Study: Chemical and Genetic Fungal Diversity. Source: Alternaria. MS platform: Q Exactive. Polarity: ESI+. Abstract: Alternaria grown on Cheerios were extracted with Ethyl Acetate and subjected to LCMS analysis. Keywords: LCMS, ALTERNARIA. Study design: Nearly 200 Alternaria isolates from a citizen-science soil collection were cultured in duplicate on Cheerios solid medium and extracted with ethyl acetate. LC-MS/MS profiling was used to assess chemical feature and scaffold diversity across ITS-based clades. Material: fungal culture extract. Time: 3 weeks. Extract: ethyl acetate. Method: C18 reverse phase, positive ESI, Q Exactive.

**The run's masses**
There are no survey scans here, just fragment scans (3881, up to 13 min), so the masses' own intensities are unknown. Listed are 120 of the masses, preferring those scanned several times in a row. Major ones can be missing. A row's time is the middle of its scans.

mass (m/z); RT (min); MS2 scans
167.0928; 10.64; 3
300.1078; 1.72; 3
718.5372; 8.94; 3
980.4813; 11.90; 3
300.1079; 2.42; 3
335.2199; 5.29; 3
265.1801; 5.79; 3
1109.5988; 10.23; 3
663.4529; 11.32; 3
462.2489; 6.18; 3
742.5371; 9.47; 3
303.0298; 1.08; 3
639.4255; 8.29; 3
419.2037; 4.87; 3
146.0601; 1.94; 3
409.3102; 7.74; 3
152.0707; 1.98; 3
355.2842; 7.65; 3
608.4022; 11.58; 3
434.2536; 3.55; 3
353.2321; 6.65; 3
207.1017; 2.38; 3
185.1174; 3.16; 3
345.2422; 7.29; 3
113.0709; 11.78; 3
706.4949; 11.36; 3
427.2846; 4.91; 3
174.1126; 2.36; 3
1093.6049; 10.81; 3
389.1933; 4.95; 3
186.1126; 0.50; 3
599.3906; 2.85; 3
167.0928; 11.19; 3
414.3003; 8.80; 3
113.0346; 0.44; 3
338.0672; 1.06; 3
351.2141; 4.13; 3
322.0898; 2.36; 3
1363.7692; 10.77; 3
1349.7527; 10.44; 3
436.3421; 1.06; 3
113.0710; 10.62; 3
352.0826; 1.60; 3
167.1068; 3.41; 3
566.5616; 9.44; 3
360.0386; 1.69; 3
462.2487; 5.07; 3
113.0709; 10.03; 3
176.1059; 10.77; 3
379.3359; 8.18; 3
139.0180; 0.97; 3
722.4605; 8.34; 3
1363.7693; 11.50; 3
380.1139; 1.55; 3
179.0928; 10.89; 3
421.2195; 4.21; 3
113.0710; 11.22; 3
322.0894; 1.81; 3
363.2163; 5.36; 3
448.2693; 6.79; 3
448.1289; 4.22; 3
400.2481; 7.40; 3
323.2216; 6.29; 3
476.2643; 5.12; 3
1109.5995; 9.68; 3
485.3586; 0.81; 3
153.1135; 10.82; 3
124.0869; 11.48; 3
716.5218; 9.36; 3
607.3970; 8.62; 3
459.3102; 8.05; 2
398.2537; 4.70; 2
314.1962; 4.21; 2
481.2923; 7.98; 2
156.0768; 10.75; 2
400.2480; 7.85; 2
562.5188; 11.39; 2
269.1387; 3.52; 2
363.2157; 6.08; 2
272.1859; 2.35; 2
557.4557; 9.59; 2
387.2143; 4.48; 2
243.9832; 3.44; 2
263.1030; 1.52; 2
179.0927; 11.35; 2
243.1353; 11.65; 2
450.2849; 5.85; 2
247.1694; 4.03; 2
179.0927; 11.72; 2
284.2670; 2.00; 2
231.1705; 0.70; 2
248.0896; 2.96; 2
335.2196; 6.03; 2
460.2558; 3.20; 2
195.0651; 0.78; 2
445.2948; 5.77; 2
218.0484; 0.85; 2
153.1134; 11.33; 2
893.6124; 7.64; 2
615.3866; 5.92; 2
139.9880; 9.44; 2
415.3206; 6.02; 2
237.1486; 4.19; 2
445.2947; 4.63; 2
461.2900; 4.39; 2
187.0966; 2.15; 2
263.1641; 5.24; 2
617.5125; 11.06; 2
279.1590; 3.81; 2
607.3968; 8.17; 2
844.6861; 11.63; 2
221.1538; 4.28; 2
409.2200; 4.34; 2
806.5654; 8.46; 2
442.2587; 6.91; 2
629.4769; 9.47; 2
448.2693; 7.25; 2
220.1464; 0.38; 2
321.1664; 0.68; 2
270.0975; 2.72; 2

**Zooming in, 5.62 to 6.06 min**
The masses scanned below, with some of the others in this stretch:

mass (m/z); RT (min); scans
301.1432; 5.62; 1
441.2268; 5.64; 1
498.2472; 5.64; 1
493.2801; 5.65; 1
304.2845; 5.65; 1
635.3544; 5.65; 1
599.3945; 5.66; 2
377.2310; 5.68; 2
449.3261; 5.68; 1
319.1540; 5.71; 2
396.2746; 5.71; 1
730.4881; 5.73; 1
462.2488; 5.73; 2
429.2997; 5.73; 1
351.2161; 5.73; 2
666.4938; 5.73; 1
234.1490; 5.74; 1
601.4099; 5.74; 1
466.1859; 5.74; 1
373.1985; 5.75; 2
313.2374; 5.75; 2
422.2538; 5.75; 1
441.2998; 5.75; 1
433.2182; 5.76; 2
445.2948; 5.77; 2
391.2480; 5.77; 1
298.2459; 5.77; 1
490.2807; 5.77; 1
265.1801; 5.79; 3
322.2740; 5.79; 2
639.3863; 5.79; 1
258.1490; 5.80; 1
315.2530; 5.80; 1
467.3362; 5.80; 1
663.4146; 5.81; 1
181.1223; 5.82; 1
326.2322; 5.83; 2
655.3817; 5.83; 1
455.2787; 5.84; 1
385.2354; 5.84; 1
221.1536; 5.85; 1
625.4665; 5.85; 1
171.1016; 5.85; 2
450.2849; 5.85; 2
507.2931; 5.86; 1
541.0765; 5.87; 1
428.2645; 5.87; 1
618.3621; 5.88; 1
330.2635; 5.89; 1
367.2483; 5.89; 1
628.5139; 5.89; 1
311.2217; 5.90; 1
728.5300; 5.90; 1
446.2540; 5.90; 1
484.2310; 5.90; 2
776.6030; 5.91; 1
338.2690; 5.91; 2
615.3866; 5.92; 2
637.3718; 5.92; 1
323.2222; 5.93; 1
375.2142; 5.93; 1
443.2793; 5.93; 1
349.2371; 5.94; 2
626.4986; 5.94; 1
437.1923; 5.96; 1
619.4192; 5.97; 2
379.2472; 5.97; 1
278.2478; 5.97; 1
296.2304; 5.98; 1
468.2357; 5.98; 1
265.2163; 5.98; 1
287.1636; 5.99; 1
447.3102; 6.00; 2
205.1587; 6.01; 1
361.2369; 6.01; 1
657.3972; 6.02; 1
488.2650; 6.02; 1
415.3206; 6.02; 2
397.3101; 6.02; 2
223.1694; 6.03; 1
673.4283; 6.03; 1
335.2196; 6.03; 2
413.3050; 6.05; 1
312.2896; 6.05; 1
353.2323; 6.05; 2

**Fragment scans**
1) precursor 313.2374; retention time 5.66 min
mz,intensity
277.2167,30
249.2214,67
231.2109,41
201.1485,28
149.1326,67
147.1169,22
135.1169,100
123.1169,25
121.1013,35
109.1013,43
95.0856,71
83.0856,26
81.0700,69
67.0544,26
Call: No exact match. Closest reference: FA 18:2;O3 ([M+H-H2O]+ 311.2217), shifted by +2.0157 (+H2). Ion formula C18H33O4+. Treat the relationship as a lead only.
Peak assignments:
- 277.2167 C18H29O2+
- 231.2109 C17H27+
- 149.1326 C11H17+
- 147.1169 C11H15+
- 135.1169 C10H15+
- 123.1169 C9H15+
- 109.1013 C8H13+
- 95.0856 C7H11+
- 83.0856 C6H11+
- 81.0700 C6H9+
- 67.0544 C5H7+

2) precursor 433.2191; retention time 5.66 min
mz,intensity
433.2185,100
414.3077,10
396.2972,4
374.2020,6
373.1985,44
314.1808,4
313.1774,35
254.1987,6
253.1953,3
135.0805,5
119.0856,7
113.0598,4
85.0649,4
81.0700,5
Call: Tentative composition C22H34NaO7+. This ion alone may not settle the call. Confidence 0.55.
Peak assignments:
- 433.2185 C22H34NaO7+ precursor
- 373.1985 C20H30NaO5+
- 313.1774 C18H26NaO3+
- 253.1953 C19H25+
- 135.0805 C9H11O+
- 119.0856 C9H11+
- 113.0598 C6H9O2+
- 85.0649 C5H9O+
- 81.0700 C6H9+

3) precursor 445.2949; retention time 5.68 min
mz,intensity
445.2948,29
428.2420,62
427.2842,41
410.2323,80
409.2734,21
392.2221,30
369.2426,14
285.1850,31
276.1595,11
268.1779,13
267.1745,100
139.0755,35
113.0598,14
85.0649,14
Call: Ion C27H41O5+, likely [M+H]+ of C27H40O5; structure open. Confidence 0.74. Likely class: Steroids and steroid derivatives.
Peak assignments:
- 445.2948 C27H41O5+ precursor
- 427.2842 C27H39O4+
- 409.2734 C27H37O3+
- 369.2426 C24H33O3+
- 285.1850 C19H25O2+
- 267.1745 C19H23O+
- 139.0755 C8H11O2+
- 113.0598 C6H9O2+
- 85.0649 C5H9O+

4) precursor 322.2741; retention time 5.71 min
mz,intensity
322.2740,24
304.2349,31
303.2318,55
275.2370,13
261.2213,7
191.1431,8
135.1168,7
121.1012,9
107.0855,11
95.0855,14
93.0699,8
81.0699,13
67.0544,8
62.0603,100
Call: Level 3: NAE 18:3 | C20H35NO2 | [M+H]+. Double-bond position and branching are not determined.
Peak assignments:
- 322.2740 C20H36NO2+ precursor
- 275.2370 C19H31O+
- 261.2213 C18H29O+
- 191.1431 C13H19O+
- 135.1168 C10H15+
- 107.0855 C8H11+
- 95.0855 C7H11+
- 93.0699 C7H9+
- 81.0699 C6H9+
- 67.0544 C5H7+
- 62.0603 C2H8NO+

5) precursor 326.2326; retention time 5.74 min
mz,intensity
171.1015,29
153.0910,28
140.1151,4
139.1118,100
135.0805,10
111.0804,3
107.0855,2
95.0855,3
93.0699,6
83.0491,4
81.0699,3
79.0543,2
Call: The ion is C18H32NO4+. Confidence 1.00.
Peak assignments:
- 171.1015 C9H15O3+
- 153.0910 C9H13O2+
- 139.1118 C9H15O+
- 135.0805 C9H11O+
- 93.0699 C7H9+
- 83.0491 C5H7O+

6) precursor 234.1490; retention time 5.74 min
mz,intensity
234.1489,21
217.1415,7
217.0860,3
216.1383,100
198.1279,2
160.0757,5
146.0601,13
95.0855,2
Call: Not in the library, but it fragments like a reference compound (CCC=CCCCNc1c(O)cccc1C(=O)O) offset by -15.9949 = -O. Ion C14H20NO2+, neutral C14H19NO2. The formula is firmer than the structure.
Peak assignments:
- 234.1489 C14H20NO2+ precursor
- 216.1383 C14H18NO+
- 198.1279 C14H16N+
- 160.0757 C10H10NO+
- 146.0601 C9H8NO+
- 95.0855 C7H11+

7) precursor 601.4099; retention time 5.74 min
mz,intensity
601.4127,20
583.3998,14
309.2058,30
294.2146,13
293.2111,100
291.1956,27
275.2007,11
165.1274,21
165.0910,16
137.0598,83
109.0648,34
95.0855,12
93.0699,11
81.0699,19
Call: Tentative composition C36H57O7+. Confidence 0.56.
Peak assignments:
- 601.4127 C36H57O7+ precursor
- 583.3998 C36H55O6+
- 309.2058 C18H29O4+
- 293.2111 C18H29O3+
- 291.1956 C18H27O3+
- 275.2007 C18H27O2+
- 165.1274 C11H17O+
- 165.0910 C10H13O2+
- 137.0598 C8H9O2+
- 109.0648 C7H9O+
- 95.0855 C7H11+
- 93.0699 C7H9+
- 81.0699 C6H9+

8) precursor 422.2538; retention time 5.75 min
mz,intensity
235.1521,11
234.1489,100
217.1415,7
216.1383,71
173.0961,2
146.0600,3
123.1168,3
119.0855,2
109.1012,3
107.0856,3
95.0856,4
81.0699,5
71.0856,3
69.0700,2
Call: Tentative composition C23H36NO6+. Confidence 0.57.
Peak assignments:
- 234.1489 C14H20NO2+
- 216.1383 C14H18NO+
- 81.0699 C6H9+

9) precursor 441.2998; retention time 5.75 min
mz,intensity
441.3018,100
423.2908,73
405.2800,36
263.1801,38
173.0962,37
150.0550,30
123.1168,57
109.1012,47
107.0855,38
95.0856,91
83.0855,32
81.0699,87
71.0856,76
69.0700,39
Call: The ion is C28H41O4+. Confidence 0.94.
Peak assignments:
- 441.3018 C28H41O4+ precursor
- 423.2908 C28H39O3+
- 405.2800 C28H37O2+
- 263.1801 C20H23+
- 173.0962 C12H13O+
- 123.1168 C9H15+
- 109.1012 C8H13+
- 107.0855 C8H11+
- 95.0856 C7H11+
- 83.0855 C6H11+
- 81.0699 C6H9+
- 71.0856 C5H11+
- 69.0700 C5H9+

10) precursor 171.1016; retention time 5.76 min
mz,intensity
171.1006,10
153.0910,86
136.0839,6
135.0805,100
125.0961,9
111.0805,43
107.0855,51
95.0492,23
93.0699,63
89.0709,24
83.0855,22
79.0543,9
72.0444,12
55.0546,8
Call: The ion is C9H15O3+. Confidence 1.00.
Peak assignments:
- 171.1006 C9H15O3+ precursor
- 153.0910 C9H13O2+
- 135.0805 C9H11O+
- 125.0961 C8H13O+
- 111.0805 C7H11O+
- 107.0855 C8H11+
- 95.0492 C6H7O+
- 93.0699 C7H9+
- 83.0855 C6H11+
- 79.0543 C6H7+
- 55.0546 C4H7+

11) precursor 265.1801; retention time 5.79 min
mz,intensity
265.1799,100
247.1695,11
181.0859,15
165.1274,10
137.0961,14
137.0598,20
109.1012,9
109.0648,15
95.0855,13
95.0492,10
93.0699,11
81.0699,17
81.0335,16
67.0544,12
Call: The ion is C16H25O3+. Confidence 1.00.
Peak assignments:
- 265.1799 C16H25O3+ precursor
- 247.1695 C16H23O2+
- 181.0859 C10H13O3+
- 165.1274 C11H17O+
- 137.0961 C9H13O+
- 137.0598 C8H9O2+
- 109.1012 C8H13+
- 109.0648 C7H9O+
- 95.0855 C7H11+
- 95.0492 C6H7O+
- 93.0699 C7H9+
- 81.0699 C6H9+
- 81.0335 C5H5O+
- 67.0544 C5H7+

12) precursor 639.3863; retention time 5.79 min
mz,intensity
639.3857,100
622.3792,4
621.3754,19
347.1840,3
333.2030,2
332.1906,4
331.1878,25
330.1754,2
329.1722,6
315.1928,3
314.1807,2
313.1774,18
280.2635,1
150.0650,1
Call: Tentative composition C36H56NaO8+. Confidence 0.89.
Peak assignments:
- 639.3857 C36H56NaO8+ precursor
- 621.3754 C36H54NaO7+
- 347.1840 C18H28NaO5+
- 333.2030 C18H30NaO4+
- 331.1878 C18H28NaO4+
- 329.1722 C18H26NaO4+
- 315.1928 C18H28NaO3+
- 313.1774 C18H26NaO3+

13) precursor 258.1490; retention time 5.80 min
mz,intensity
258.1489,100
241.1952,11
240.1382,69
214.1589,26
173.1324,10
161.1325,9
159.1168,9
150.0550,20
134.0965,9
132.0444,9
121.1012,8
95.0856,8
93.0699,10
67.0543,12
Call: The ion is C16H20NO2+. Confidence 0.99.
Peak assignments:
- 258.1489 C16H20NO2+ precursor
- 240.1382 C16H18NO+
- 214.1589 C15H20N+
- 173.1324 C13H17+
- 161.1325 C12H17+
- 159.1168 C12H15+
- 150.0550 C8H8NO2+
- 134.0965 C9H12N+
- 132.0444 C8H6NO+
- 95.0856 C7H11+
- 93.0699 C7H9+
- 67.0543 C5H7+

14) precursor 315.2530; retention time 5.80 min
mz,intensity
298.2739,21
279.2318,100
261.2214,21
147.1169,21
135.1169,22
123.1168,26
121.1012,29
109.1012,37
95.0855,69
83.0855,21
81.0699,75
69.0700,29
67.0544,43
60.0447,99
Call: A weak lead: FA 18:1;O2, C18H34O4, [M+H]+. Confidence 0.59.
Peak assignments:
- 279.2318 C18H31O2+
- 261.2214 C18H29O+
- 147.1169 C11H15+
- 135.1169 C10H15+
- 123.1168 C9H15+
- 109.1012 C8H13+
- 95.0855 C7H11+
- 83.0855 C6H11+
- 81.0699 C6H9+
- 69.0700 C5H9+
- 67.0544 C5H7+

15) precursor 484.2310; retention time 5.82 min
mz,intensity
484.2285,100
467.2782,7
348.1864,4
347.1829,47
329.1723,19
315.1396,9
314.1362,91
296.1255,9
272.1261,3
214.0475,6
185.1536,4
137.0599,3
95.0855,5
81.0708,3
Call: Ion C25H35NNaO7+, likely [M+Na]+ of C25H35NO7; structure open. Confidence 0.96.
Peak assignments:
- 484.2285 C25H35NNaO7+ precursor
- 347.1829 C18H28NaO5+
- 329.1723 C18H26NaO4+
- 314.1362 C16H21NNaO4+
- 296.1255 C16H19NNaO3+
- 214.0475 C10H9NNaO3+
- 185.1536 C11H21O2+
- 95.0855 C7H11+

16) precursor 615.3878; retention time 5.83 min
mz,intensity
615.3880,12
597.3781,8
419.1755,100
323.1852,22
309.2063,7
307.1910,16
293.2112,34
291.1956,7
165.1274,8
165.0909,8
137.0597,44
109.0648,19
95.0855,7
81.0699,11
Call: Tentative composition C36H55O8+. This ion alone may not settle the call. Confidence 0.62.
Peak assignments:
- 615.3880 C36H55O8+ precursor
- 597.3781 C36H53O7+
- 323.1852 C18H27O5+
- 309.2063 C18H29O4+
- 307.1910 C18H27O4+
- 293.2112 C18H29O3+
- 291.1956 C18H27O3+
- 165.1274 C11H17O+
- 165.0909 C10H13O2+
- 137.0597 C8H9O2+
- 109.0648 C7H9O+
- 95.0855 C7H11+
- 81.0699 C6H9+

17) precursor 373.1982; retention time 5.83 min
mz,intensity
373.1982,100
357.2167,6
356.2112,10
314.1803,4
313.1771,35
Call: The ion is C20H30NaO5+. Confidence 0.93.
Peak assignments:
- 373.1982 C20H30NaO5+ precursor
- 313.1771 C18H26NaO3+
Chance of each structure for C20H30O5 [M+Na]+:
- 14% CCC=CCC1C(=O)C=CC1(CCCCCCCC(=O)O)OC(C)=O
- 86% something else

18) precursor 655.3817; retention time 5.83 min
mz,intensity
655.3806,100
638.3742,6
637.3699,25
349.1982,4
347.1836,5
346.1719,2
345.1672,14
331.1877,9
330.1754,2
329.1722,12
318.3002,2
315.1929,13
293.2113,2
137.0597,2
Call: Ion C36H56NaO9+, likely [M+Na]+ of C36H56O9; structure open. Confidence 0.95.
Peak assignments:
- 655.3806 C36H56NaO9+ precursor
- 637.3699 C36H54NaO8+
- 349.1982 C18H30NaO5+
- 347.1836 C18H28NaO5+
- 345.1672 C18H26NaO5+
- 331.1877 C18H28NaO4+
- 329.1722 C18H26NaO4+
- 315.1929 C18H28NaO3+
- 293.2113 C18H29O3+
- 137.0597 C8H9O2+

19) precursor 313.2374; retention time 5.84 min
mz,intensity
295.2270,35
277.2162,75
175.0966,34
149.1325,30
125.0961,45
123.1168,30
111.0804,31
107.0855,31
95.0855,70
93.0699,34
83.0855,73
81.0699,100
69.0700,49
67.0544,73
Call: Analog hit: 8-hydroxy-8-(3-octyloxiran-2-yl)octanoic acid | CCCCCCCCC1OC1C(O)CCCCCCC(=O)O | [M+H-H2O]+ | delta +15.9949 | +O. That gives C18H33O4+. Treat the relationship as a lead only.
Peak assignments:
- 295.2270 C18H31O3+
- 277.2162 C18H29O2+
- 149.1325 C11H17+
- 125.0961 C8H13O+
- 123.1168 C9H15+
- 111.0804 C7H11O+
- 107.0855 C8H11+
- 95.0855 C7H11+
- 93.0699 C7H9+
- 83.0855 C6H11+
- 81.0699 C6H9+
- 69.0700 C5H9+
- 67.0544 C5H7+

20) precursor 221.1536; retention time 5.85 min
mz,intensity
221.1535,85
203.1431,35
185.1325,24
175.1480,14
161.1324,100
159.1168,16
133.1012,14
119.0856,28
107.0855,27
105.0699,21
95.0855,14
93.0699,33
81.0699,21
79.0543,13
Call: The ion is C14H21O2+. Confidence 1.00.
Peak assignments:
- 221.1535 C14H21O2+ precursor
- 203.1431 C14H19O+
- 185.1325 C14H17+
- 175.1480 C13H19+
- 161.1324 C12H17+
- 159.1168 C12H15+
- 119.0856 C9H11+
- 107.0855 C8H11+
- 105.0699 C8H9+
- 95.0855 C7H11+
- 93.0699 C7H9+
- 81.0699 C6H9+
- 79.0543 C6H7+

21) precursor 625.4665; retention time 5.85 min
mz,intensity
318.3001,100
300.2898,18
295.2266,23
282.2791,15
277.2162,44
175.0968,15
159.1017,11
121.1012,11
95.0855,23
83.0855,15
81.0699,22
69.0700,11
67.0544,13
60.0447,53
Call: Tentative composition C36H65O8+. This ion alone may not settle the call. Confidence 0.72.
Peak assignments:
- 295.2266 C18H31O3+
- 277.2162 C18H29O2+
- 175.0968 C8H15O4+
- 159.1017 C8H15O3+
- 95.0855 C7H11+
- 83.0855 C6H11+
- 81.0699 C6H9+
- 69.0700 C5H9+
- 67.0544 C5H7+

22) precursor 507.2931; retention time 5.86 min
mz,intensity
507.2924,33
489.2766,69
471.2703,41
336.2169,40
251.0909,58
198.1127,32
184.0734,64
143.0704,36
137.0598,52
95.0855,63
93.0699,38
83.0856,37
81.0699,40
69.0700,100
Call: Fragments with one fitting formula: 143.0704 C7H11O3+, 95.0855 C7H11+, 93.0699 C7H9+, 83.0856 C6H11+, 81.0699 C6H9+, 69.0700 C5H9+.

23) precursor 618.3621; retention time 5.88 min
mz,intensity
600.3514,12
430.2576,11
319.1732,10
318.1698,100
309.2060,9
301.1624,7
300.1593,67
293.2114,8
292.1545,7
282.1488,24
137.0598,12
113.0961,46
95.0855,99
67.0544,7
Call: Tentative composition C34H52NO9+. Confidence 0.71.
Peak assignments:
- 600.3514 C34H50NO8+
- 430.2576 C25H36NO5+
- 318.1698 C18H24NO4+
- 309.2060 C18H29O4+
- 300.1593 C18H22NO3+
- 293.2114 C18H29O3+
- 292.1545 C16H22NO4+
- 282.1488 C18H20NO2+
- 137.0598 C8H9O2+
- 113.0961 C7H13O+
- 95.0855 C7H11+
- 67.0544 C5H7+

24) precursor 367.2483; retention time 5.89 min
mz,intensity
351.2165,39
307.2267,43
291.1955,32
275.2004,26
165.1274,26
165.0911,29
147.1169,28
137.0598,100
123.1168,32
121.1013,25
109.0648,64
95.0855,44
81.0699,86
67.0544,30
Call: The ion is C21H35O5+. Confidence 0.99.
Peak assignments:
- 351.2165 C20H31O5+
- 307.2267 C19H31O3+
- 291.1955 C18H27O3+
- 275.2004 C18H27O2+
- 165.1274 C11H17O+
- 165.0911 C10H13O2+
- 147.1169 C11H15+
- 137.0598 C8H9O2+
- 123.1168 C9H15+
- 109.0648 C7H9O+
- 95.0855 C7H11+
- 81.0699 C6H9+
- 67.0544 C5H7+

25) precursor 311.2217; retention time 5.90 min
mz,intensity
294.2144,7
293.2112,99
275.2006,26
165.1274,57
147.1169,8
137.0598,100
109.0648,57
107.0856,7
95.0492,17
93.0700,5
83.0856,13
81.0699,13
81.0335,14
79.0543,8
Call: The ion is C18H31O4+. Confidence 1.00.
Peak assignments:
- 293.2112 C18H29O3+
- 275.2006 C18H27O2+
- 165.1274 C11H17O+
- 147.1169 C11H15+
- 137.0598 C8H9O2+
- 109.0648 C7H9O+
- 107.0856 C8H11+
- 95.0492 C6H7O+
- 93.0700 C7H9+
- 83.0856 C6H11+
- 81.0699 C6H9+
- 81.0335 C5H5O+
- 79.0543 C6H7+

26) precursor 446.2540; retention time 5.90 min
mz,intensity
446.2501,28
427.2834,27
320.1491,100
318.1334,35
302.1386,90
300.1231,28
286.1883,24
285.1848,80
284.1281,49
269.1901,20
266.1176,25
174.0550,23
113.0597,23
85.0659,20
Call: Tentative composition C25H36NO6+. Confidence 0.78.
Peak assignments:
- 446.2501 C25H36NO6+ precursor
- 320.1491 C17H22NO5+
- 318.1334 C17H20NO5+
- 302.1386 C17H20NO4+
- 300.1231 C17H18NO4+
- 285.1848 C19H25O2+
- 284.1281 C17H18NO3+
- 269.1901 C19H25O+
- 174.0550 C10H8NO2+
- 113.0597 C6H9O2+

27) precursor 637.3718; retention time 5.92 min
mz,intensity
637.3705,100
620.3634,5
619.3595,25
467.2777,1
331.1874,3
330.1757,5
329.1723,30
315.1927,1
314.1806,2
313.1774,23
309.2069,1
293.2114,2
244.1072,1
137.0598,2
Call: Ion C36H54NaO8+, likely [M+Na]+ of C36H54O8; structure open. Confidence 0.84.
Peak assignments:
- 637.3705 C36H54NaO8+ precursor
- 619.3595 C36H52NaO7+
- 331.1874 C18H28NaO4+
- 329.1723 C18H26NaO4+
- 315.1927 C18H28NaO3+
- 313.1774 C18H26NaO3+
- 293.2114 C18H29O3+
- 137.0598 C8H9O2+

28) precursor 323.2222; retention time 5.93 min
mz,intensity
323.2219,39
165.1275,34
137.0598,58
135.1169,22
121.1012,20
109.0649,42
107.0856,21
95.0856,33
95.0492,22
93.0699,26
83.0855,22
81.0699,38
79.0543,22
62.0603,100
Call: The ion is C19H31O4+. Confidence 0.99.
Peak assignments:
- 323.2219 C19H31O4+ precursor
- 165.1275 C11H17O+
- 137.0598 C8H9O2+
- 135.1169 C10H15+
- 109.0649 C7H9O+
- 107.0856 C8H11+
- 95.0856 C7H11+
- 95.0492 C6H7O+
- 93.0699 C7H9+
- 83.0855 C6H11+
- 81.0699 C6H9+
- 79.0543 C6H7+

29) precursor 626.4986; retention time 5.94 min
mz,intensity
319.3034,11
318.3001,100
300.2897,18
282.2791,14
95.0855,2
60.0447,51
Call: Tentative composition C36H68NO7+. Confidence 0.51.
Peak assignments:
- 318.3001 C18H40NO3+
- 300.2897 C18H38NO2+
- 282.2791 C18H36NO+

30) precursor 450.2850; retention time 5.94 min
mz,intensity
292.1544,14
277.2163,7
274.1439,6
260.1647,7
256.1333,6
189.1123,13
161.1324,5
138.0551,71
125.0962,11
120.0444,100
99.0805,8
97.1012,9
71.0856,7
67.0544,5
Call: The ion is C25H40NO6+. Confidence 0.97.
Peak assignments:
- 292.1544 C16H22NO4+
- 277.2163 C18H29O2+
- 274.1439 C16H20NO3+
- 260.1647 C16H22NO2+
- 189.1123 C9H17O4+
- 161.1324 C12H17+
- 138.0551 C7H8NO2+
- 125.0962 C8H13O+
- 120.0444 C7H6NO+
- 99.0805 C6H11O+
- 97.1012 C7H13+
- 71.0856 C5H11+
- 67.0544 C5H7+

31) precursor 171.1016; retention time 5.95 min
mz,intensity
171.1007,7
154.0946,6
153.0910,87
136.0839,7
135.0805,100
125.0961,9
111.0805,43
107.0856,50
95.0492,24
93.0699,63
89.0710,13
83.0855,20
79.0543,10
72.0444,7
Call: Level 3: related to the [M+H]+ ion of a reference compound, CC=CC(CC(=O)O)CC(=O)O, with +CH2 -O (-1.9793 Da). So [M+H]+ of C9H14O3. Treat the relationship as a lead only.
Peak assignments:
- 171.1007 C9H15O3+ precursor
- 153.0910 C9H13O2+
- 135.0805 C9H11O+
- 125.0961 C8H13O+
- 111.0805 C7H11O+
- 107.0856 C8H11+
- 95.0492 C6H7O+
- 93.0699 C7H9+
- 83.0855 C6H11+
- 79.0543 C6H7+

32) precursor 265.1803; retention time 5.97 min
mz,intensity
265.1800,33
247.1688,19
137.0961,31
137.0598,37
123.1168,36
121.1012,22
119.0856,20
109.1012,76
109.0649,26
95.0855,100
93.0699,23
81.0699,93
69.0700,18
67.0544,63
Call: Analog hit: b-Caryophyllene oxide | C=C1CCC2OC2(C)CCC2C1CC2(C)C | [M+H]+ | delta +43.9898 | +CO2. That gives C16H24O3 ([M+H]+). Reads as a carboxyl group added. The scaffold is a hypothesis.
Peak assignments:
- 265.1800 C16H25O3+ precursor
- 247.1688 C16H23O2+
- 137.0961 C9H13O+
- 137.0598 C8H9O2+
- 123.1168 C9H15+
- 119.0856 C9H11+
- 109.1012 C8H13+
- 109.0649 C7H9O+
- 95.0855 C7H11+
- 93.0699 C7H9+
- 81.0699 C6H9+
- 69.0700 C5H9+
- 67.0544 C5H7+

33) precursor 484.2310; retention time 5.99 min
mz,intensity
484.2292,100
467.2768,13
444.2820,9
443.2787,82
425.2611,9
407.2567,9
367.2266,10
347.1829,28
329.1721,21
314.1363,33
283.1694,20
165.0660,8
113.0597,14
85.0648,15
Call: Ion C25H35NNaO7+, likely [M+Na]+ of C25H35NO7; structure open. A better scan would help confirm this. Confidence 0.83.
Peak assignments:
- 484.2292 C25H35NNaO7+ precursor
- 367.2266 C24H31O3+
- 347.1829 C18H28NaO5+
- 329.1721 C18H26NaO4+
- 314.1363 C16H21NNaO4+
- 283.1694 C19H23O2+
- 113.0597 C6H9O2+
- 85.0648 C5H9O+

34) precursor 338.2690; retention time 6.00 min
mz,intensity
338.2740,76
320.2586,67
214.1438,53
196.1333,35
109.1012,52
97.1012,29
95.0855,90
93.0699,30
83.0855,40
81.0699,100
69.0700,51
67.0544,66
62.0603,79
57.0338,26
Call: Level 3: related to NAE 18:2, with +O -H2 (+13.9793 Da). Formula C20H35NO3, [M+H]+. Most simply CH2 oxidized to a carbonyl, position undetermined. Treat the relationship as a lead only.
Peak assignments:
- 320.2586 C20H34NO2+
- 109.1012 C8H13+
- 97.1012 C7H13+
- 95.0855 C7H11+
- 93.0699 C7H9+
- 83.0855 C6H11+
- 81.0699 C6H9+
- 69.0700 C5H9+
- 67.0544 C5H7+
- 62.0603 C2H8NO+
- 57.0338 C3H5O+

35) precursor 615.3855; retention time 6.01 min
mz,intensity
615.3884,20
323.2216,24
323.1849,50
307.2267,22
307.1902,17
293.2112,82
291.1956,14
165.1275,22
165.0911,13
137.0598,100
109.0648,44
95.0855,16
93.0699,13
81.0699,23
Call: Candidate ion formulas, none certain: C31H55N2O10+ 0.55. Top candidate: [M+H]+ of C31H54N2O10. Assuming C31H55N2O10+: peaks explained: 323.2216 C19H31O4+, 323.1849 C18H27O5+, 307.2267 C19H31O3+, 307.1902 C18H27O4+, 293.2112 C18H29O3+, 291.1956 C18H27O3+, 165.1275 C11H17O+, 165.0911 C10H13O2+, 137.0598 C8H9O2+, 109.0648 C7H9O+, 95.0855 C7H11+, 93.0699 C7H9+, 81.0699 C6H9+.

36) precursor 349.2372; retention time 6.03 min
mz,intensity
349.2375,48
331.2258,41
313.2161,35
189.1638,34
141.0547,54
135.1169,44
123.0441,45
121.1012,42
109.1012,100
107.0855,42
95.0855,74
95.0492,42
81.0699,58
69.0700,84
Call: The ion is C21H33O4+. Confidence 1.00. Likely class: Prenol lipids.
Peak assignments:
- 349.2375 C21H33O4+ precursor
- 331.2258 C21H31O3+
- 313.2161 C21H29O2+
- 189.1638 C14H21+
- 141.0547 C7H9O3+
- 135.1169 C10H15+
- 123.0441 C7H7O2+
- 109.1012 C8H13+
- 107.0855 C8H11+
- 95.0855 C7H11+
- 95.0492 C6H7O+
- 81.0699 C6H9+
- 69.0700 C5H9+

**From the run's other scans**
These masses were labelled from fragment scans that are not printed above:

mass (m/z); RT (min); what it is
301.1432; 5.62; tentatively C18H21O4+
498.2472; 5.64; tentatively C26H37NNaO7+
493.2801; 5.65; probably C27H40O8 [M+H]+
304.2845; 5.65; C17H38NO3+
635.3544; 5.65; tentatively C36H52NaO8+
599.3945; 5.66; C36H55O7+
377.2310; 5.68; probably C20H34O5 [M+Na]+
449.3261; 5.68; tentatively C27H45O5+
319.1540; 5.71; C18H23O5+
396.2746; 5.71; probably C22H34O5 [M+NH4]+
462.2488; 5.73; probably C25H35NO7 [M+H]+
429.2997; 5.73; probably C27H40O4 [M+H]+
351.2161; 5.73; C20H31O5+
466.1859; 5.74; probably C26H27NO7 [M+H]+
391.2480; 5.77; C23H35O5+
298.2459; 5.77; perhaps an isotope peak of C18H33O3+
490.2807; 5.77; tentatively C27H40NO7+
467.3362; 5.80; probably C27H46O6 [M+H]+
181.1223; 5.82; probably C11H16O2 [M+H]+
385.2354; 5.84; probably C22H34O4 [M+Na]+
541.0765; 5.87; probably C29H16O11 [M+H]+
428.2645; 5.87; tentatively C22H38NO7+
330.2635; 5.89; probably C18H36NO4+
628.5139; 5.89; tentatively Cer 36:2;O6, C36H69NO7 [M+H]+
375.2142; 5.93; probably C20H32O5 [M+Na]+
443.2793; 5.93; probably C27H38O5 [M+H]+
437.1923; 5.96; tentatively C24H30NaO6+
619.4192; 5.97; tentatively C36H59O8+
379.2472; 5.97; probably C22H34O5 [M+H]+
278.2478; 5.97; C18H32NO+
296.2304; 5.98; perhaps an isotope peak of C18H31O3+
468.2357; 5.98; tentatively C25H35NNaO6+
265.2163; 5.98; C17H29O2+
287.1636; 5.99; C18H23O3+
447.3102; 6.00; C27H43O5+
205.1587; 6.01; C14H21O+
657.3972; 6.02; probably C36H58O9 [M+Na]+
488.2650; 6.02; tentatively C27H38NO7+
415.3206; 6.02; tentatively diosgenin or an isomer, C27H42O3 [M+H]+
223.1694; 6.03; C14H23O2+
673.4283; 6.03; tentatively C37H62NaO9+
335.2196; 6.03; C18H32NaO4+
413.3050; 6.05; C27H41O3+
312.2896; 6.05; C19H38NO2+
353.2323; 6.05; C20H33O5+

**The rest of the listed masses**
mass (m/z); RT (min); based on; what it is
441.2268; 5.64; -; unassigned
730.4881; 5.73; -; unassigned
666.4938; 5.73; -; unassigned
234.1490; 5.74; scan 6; C14H20NO2+
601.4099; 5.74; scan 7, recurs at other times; tentatively C36H57O7+ (perhaps background, or a peak's tail)
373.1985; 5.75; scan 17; C20H30NaO5+
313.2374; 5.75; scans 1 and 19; C18H33O4+
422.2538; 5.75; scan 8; tentatively C23H36NO6+
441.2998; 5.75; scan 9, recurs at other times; C28H41O4+ (perhaps background, or a peak's tail)
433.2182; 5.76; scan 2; tentatively C22H34NaO7+
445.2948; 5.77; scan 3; probably C27H40O5 [M+H]+
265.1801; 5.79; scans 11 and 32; probably C16H24O3 [M+H]+
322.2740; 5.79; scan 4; NAE 18:3, C20H35NO2 [M+H]+
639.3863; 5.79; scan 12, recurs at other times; tentatively C36H56NaO8+ (perhaps background, or a peak's tail)
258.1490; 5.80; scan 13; C16H20NO2+
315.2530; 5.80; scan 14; tentatively FA 18:1;O2, C18H34O4 [M+H]+
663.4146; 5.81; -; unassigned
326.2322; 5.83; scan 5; C18H32NO4+
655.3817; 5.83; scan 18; probably C36H56O9 [M+Na]+
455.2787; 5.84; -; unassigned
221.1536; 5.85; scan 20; C14H21O2+
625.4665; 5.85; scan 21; tentatively C36H65O8+
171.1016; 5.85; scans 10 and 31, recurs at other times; probably C9H14O3 [M+H]+ (perhaps background, or a peak's tail)
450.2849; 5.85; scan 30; C25H40NO6+
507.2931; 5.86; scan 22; unassigned
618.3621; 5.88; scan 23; tentatively C34H52NO9+
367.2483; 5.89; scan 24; C21H35O5+
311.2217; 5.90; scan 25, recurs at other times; C18H31O4+ (perhaps background, or a peak's tail)
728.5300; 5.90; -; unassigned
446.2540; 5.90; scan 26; tentatively C25H36NO6+
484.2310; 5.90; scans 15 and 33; probably C25H35NO7 [M+Na]+
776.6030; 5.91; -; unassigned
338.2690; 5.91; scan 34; probably C20H35NO3 [M+H]+
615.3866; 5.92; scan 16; tentatively C36H55O8+
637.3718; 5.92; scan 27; probably C36H54O8 [M+Na]+
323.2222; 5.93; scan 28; C19H31O4+
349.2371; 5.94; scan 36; C21H33O4+
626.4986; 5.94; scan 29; tentatively C36H68NO7+
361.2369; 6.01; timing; probably [M+H-H2O]+ of the molecule that gives 379.2472 (C22H34O5)
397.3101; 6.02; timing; probably [M+H-H2O]+ of the molecule that gives 415.3206 (tentatively diosgenin or an isomer)

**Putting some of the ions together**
- At 5.97 min, 2 masses probably come from one molecule, C22H34O5: 379.2472 [M+H]+ and 361.2369 [M+H-H2O]+.
- At 6.02 min, 2 masses probably come from one molecule, tentatively diosgenin or an isomer (C27H42O3): 415.3206 [M+H]+ and 397.3101 [M+H-H2O]+.